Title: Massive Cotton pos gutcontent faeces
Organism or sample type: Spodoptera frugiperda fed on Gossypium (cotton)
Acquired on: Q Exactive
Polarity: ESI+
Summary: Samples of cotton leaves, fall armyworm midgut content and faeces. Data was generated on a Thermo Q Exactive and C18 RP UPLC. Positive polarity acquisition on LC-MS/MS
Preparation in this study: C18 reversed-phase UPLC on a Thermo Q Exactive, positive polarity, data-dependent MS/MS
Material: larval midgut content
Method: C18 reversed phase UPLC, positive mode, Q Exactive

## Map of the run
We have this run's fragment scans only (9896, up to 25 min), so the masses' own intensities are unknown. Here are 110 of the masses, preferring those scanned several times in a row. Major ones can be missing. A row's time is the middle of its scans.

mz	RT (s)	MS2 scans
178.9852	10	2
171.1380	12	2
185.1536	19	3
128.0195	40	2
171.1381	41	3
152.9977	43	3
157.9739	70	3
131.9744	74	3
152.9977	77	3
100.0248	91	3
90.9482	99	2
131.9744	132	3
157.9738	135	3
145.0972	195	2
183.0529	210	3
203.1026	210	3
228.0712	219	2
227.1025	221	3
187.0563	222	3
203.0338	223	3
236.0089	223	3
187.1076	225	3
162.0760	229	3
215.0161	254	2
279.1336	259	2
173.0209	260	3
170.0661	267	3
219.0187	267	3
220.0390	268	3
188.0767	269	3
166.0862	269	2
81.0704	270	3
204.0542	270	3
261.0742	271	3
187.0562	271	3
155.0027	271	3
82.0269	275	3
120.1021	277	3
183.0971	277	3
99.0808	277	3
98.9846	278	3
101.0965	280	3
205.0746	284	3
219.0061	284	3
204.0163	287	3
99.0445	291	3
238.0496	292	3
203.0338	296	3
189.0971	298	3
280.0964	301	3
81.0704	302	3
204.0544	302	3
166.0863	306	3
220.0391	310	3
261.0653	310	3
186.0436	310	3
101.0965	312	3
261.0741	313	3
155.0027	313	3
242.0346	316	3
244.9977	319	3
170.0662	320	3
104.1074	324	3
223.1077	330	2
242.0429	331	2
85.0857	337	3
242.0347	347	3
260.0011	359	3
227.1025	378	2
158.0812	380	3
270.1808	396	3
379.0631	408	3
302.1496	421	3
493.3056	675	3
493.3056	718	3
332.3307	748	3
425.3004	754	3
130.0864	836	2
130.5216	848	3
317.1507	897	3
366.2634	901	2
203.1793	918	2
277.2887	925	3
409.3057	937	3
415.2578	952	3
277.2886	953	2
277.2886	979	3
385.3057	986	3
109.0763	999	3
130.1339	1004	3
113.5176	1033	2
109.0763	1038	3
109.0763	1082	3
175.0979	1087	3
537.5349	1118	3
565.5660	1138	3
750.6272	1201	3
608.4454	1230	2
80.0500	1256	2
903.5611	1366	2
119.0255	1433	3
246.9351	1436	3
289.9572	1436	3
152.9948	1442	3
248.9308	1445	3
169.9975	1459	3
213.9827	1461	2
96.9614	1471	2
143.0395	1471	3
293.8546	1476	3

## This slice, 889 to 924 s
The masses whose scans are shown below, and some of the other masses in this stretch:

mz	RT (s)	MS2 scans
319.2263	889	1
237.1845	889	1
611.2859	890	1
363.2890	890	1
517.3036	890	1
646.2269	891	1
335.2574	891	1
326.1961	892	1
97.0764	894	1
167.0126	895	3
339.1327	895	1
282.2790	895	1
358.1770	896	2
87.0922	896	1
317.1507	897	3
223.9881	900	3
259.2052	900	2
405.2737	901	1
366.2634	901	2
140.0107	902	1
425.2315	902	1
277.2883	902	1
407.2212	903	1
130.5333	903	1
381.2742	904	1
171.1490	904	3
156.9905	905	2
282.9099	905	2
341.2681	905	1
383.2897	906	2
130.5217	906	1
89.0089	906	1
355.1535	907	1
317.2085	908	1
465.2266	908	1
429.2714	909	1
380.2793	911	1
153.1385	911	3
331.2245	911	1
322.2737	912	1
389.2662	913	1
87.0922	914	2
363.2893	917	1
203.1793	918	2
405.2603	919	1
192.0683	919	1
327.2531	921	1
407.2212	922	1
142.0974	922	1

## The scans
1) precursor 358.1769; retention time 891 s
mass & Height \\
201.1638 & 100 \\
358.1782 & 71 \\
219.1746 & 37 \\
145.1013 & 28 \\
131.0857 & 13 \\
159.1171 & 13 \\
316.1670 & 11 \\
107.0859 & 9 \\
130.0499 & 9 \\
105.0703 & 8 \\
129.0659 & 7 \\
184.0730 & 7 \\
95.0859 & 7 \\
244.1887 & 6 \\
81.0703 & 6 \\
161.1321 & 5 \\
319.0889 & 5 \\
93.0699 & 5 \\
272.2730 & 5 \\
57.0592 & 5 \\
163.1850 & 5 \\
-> Losses from the precursor: C2H2O to 316.1670. Tentative composition C17H29NO5P+. This ion alone may not settle the call. (p = 0.80)

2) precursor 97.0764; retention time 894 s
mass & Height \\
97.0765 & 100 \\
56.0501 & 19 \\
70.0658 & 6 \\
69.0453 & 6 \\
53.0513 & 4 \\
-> Composition C5H9N2+; not identified further. (p = 1.00) Likely class: Azoles.

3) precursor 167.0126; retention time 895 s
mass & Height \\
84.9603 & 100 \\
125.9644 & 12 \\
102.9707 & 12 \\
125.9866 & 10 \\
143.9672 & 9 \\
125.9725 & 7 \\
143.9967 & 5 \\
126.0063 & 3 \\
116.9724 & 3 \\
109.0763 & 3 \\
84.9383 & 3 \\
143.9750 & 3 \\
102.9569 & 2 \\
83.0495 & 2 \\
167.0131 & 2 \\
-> Reads as inorganic or metal-containing ion. (p = 0.80)

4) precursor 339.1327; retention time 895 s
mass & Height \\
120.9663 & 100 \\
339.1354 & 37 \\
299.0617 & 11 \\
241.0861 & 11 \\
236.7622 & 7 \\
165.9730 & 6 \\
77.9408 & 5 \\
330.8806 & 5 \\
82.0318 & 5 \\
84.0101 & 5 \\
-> Tentative composition C15H25NaO5P+. This ion alone may not settle the call. Some main peaks are unassigned, so the spectrum may be mixed.

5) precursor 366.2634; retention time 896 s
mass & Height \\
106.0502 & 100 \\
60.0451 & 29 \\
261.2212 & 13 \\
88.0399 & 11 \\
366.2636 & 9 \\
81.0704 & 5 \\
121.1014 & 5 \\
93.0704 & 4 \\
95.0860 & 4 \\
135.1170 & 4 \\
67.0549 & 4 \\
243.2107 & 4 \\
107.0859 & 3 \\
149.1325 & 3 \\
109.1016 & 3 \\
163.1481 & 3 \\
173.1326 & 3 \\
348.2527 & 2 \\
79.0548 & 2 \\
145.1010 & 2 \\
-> Assigned ions: 106.0502 C3H8NO3+, 60.0451 C2H6NO+. Ion C21H36NO4+, likely [M+H]+ of C21H35NO4; structure open. (p = 0.99) Likely class: Carboxylic acids and derivatives.

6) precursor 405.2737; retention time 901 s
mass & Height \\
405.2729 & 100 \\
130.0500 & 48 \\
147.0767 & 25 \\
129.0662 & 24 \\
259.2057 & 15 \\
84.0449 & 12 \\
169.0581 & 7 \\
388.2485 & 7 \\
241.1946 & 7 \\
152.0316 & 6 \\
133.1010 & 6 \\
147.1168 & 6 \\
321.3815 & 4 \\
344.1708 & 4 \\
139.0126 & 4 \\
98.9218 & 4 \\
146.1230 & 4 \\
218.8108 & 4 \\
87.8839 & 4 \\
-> Losses from the precursor: NH3 to 388.2485. Small ions: 147.0767 C5H11N2O3+, 133.1010 C10H13+, 130.0500 C5H8NO3+, 129.0662 C5H9N2O2+, 84.0449 C4H6NO+. Possible markers: 84.0449 (glutamate or glutamine fragment). Formula candidates: C23H37N2O4+, score 0.85.

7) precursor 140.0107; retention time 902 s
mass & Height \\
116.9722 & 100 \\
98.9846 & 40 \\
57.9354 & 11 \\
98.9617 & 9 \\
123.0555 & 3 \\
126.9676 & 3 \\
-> Reads as inorganic or metal-containing ion. This scan alone may not settle the call. (p = 0.78)

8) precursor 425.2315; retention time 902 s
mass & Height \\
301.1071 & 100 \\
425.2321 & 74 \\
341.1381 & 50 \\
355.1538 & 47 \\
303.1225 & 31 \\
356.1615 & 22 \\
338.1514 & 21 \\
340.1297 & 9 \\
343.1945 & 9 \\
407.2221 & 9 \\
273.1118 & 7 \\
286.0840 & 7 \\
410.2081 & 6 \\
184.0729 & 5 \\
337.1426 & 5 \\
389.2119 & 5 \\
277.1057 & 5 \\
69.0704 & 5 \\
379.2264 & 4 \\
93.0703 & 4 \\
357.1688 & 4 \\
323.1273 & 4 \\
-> Composition C26H33O5+; not identified further. (p = 0.95).
Chance of each structure for C26H32O5 [M+H]+:
  8% Neomarinone, CC(=CCC1(C)c2c(O)cc3c(c2OC1C)C(O)=C(C)C(=O)C3=O)C1(C)CCCC1C
  6% COc1c(O)c(C=O)c2c(c1C(C)C)C(=O)C1(C)C(CC=C(C)C1CC=C(C)C)C2=O
  86% none of these

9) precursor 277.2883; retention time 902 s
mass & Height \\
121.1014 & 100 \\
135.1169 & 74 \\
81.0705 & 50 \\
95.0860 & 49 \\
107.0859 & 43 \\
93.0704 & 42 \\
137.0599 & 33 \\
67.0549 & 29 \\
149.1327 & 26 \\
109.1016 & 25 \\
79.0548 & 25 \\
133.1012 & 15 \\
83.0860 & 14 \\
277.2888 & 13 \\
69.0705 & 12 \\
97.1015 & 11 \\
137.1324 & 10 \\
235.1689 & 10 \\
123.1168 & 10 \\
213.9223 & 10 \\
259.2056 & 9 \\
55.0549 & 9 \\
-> Tentative composition C20H37+. (p = 0.70)

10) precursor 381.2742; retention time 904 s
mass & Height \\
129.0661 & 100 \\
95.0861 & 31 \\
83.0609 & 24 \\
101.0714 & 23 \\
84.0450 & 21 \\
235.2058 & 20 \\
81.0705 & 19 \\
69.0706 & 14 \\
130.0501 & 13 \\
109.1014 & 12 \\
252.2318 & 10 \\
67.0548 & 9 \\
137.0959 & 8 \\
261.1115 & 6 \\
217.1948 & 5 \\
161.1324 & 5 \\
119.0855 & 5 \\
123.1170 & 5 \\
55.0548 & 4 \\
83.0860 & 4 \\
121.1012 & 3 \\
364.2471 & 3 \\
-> Composition C21H37N2O4+; not identified further. (p = 0.98) Likely class: Carboxylic acids and derivatives.

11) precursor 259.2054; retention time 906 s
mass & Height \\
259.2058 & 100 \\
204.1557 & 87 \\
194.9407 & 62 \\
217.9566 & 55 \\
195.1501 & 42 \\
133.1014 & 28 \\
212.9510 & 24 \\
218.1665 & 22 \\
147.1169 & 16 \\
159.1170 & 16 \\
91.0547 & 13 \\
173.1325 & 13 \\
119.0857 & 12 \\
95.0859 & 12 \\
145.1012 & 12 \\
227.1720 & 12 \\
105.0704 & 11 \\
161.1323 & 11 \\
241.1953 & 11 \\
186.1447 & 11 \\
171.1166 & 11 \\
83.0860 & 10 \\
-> Losses from the precursor: H2O to 241.1953. Composition C18H27O+; not identified further.

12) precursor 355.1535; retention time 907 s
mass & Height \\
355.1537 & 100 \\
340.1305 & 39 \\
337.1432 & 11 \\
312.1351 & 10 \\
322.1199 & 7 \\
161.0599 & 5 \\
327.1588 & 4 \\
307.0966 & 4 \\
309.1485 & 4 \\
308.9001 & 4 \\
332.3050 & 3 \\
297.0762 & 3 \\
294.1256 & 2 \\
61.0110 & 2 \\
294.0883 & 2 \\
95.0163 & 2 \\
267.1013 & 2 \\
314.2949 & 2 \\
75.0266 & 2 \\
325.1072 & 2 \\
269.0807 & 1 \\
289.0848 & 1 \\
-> Composition C21H23O5+; not identified further. (p = 0.99)

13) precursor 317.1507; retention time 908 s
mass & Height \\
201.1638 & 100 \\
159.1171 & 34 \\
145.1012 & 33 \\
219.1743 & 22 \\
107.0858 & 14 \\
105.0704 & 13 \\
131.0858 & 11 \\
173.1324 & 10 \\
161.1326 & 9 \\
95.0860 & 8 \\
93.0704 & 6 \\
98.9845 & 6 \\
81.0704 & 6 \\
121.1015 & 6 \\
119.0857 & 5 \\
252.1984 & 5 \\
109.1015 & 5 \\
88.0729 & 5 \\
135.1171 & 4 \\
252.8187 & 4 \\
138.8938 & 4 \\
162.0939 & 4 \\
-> Losses from the precursor: H3PO4 to 219.1743. Tentative composition C15H26O5P+. (p = 0.85)

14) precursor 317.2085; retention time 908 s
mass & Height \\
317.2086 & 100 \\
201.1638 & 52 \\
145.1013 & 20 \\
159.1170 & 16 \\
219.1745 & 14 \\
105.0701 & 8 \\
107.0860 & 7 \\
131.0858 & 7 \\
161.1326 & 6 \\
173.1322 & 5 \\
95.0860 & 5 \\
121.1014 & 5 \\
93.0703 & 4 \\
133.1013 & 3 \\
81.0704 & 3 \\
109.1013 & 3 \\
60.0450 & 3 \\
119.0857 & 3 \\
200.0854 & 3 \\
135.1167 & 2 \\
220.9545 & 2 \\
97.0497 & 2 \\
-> Small ions: 161.1326 C12H17+, 121.1014 C9H13+, 107.0860 C8H11+, 105.0701 C8H9+, 95.0860 C7H11+. Formula candidates: C18H30NaO3+, score 0.30.

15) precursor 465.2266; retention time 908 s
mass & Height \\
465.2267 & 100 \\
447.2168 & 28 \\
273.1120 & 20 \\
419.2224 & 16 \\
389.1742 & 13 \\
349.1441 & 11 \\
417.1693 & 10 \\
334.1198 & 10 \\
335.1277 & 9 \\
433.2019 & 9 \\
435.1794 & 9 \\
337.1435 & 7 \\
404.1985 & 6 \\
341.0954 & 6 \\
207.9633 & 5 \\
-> Losses from the precursor: H2O to 447.2168, CH4O to 433.2019, CH2O2 to 419.2224. Tentative composition C28H33O6+. (p = 0.75)

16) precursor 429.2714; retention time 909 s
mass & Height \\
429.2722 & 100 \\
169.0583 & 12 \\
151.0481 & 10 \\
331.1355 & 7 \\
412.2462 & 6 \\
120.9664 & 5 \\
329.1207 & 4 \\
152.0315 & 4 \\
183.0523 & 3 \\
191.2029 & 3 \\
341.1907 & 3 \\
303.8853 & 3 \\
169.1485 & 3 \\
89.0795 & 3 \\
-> Losses from the precursor: NH3 to 412.2462. Tentative composition C23H38N2NaO4+. (p = 0.64)

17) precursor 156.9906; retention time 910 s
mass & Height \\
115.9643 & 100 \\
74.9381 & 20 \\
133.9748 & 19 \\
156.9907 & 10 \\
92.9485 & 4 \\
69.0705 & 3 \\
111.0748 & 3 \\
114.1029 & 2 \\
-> Reads as inorganic or metal-containing ion. (p = 0.80)

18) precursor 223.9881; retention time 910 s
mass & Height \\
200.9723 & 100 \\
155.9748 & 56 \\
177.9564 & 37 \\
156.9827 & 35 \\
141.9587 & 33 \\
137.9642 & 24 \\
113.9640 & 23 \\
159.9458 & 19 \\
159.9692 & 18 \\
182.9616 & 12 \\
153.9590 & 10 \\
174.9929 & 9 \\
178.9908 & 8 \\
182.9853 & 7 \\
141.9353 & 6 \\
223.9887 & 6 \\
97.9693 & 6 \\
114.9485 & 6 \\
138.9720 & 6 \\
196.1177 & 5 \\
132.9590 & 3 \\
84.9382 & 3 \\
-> Reads as inorganic or metal-containing ion. (p = 0.80)

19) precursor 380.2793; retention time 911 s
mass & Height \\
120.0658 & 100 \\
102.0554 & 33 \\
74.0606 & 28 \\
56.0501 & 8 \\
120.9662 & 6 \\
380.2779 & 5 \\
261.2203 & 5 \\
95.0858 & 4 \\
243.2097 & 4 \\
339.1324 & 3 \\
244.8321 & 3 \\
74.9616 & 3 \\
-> Ion C22H38NO4+, likely [M+H]+ of C22H37NO4; structure open. (p = 0.96) Likely class: Carboxylic acids and derivatives.

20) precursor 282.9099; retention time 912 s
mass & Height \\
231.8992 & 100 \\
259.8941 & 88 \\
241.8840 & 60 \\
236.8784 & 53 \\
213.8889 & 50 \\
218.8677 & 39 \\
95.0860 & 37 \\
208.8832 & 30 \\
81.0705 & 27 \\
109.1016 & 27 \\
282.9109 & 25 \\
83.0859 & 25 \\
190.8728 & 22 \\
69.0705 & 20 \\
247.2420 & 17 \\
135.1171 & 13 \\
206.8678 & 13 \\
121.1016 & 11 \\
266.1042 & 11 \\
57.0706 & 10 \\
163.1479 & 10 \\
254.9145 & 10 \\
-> Reads as inorganic or metal-containing ion. (p = 0.80)

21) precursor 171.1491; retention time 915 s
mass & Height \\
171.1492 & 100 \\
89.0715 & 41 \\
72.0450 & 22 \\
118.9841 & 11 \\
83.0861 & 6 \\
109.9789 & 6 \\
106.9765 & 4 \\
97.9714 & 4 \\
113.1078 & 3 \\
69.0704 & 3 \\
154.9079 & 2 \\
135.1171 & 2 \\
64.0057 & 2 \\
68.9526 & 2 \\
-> [M+H]+ of C9H18N2O; best candidate, uncertain: 3-Cyclohexyl-1,1-dimethylurea, CN(C)C(=O)NC1CCCCC1. (p = 0.70).
Chance of each structure for C9H18N2O [M+H]+:
  70% 3-Cyclohexyl-1,1-dimethylurea, CN(C)C(=O)NC1CCCCC1
  30% none of these

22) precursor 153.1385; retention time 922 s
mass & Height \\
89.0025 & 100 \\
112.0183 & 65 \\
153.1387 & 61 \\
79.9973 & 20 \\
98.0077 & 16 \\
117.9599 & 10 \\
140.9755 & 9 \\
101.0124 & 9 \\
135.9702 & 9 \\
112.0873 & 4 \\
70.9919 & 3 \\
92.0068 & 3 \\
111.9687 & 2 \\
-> Composition C9H17N2+; not identified further. This ion alone may not settle the call. Some main peaks are unassigned, so the spectrum may be mixed.

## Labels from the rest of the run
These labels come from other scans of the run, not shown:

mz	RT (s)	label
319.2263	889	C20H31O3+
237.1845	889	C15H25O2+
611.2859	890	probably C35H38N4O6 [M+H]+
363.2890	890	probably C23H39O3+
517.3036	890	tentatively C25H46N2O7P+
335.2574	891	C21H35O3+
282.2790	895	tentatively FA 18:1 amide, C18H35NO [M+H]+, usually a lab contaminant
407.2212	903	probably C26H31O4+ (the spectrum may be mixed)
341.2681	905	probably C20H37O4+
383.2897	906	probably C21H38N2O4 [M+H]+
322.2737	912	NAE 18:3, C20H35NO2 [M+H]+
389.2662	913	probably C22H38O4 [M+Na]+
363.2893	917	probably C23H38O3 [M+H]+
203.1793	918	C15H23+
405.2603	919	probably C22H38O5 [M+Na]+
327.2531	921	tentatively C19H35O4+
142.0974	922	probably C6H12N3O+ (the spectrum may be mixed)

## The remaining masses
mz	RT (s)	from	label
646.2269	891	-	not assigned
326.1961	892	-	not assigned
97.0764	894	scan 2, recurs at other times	C5H9N2+ (perhaps background, or a peak's tail)
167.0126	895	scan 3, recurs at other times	probably an inorganic or metal-containing ion (perhaps background, or a peak's tail)
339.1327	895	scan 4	tentatively C15H25NaO5P+ (the spectrum may be mixed)
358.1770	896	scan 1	tentatively C17H29NO5P+
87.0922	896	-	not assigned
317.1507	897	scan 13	tentatively C15H26O5P+
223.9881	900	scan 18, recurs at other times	probably an inorganic or metal-containing ion (perhaps background, or a peak's tail)
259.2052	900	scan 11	probably C18H27O+
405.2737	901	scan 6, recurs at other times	not assigned (perhaps background, or a peak's tail)
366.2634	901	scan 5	probably C21H35NO4 [M+H]+
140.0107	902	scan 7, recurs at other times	probably an inorganic or metal-containing ion (perhaps background, or a peak's tail)
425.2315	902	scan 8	C26H33O5+
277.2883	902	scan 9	tentatively C20H37+
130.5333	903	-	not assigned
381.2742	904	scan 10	C21H37N2O4+
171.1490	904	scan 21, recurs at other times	tentatively 3-Cyclohexyl-1,1-dimethylurea, C9H18N2O [M+H]+ (perhaps background, or a peak's tail)
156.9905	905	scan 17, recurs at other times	probably an inorganic or metal-containing ion (perhaps background, or a peak's tail)
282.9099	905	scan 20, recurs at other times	probably an inorganic or metal-containing ion (perhaps background, or a peak's tail)
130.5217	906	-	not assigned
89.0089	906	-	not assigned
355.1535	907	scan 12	C21H23O5+
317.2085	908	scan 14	not assigned
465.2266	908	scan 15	tentatively C28H33O6+
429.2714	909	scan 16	tentatively C23H38N2NaO4+
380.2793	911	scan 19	probably C22H37NO4 [M+H]+
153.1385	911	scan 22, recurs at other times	probably C9H17N2+ (the spectrum may be mixed) (perhaps background, or a peak's tail)
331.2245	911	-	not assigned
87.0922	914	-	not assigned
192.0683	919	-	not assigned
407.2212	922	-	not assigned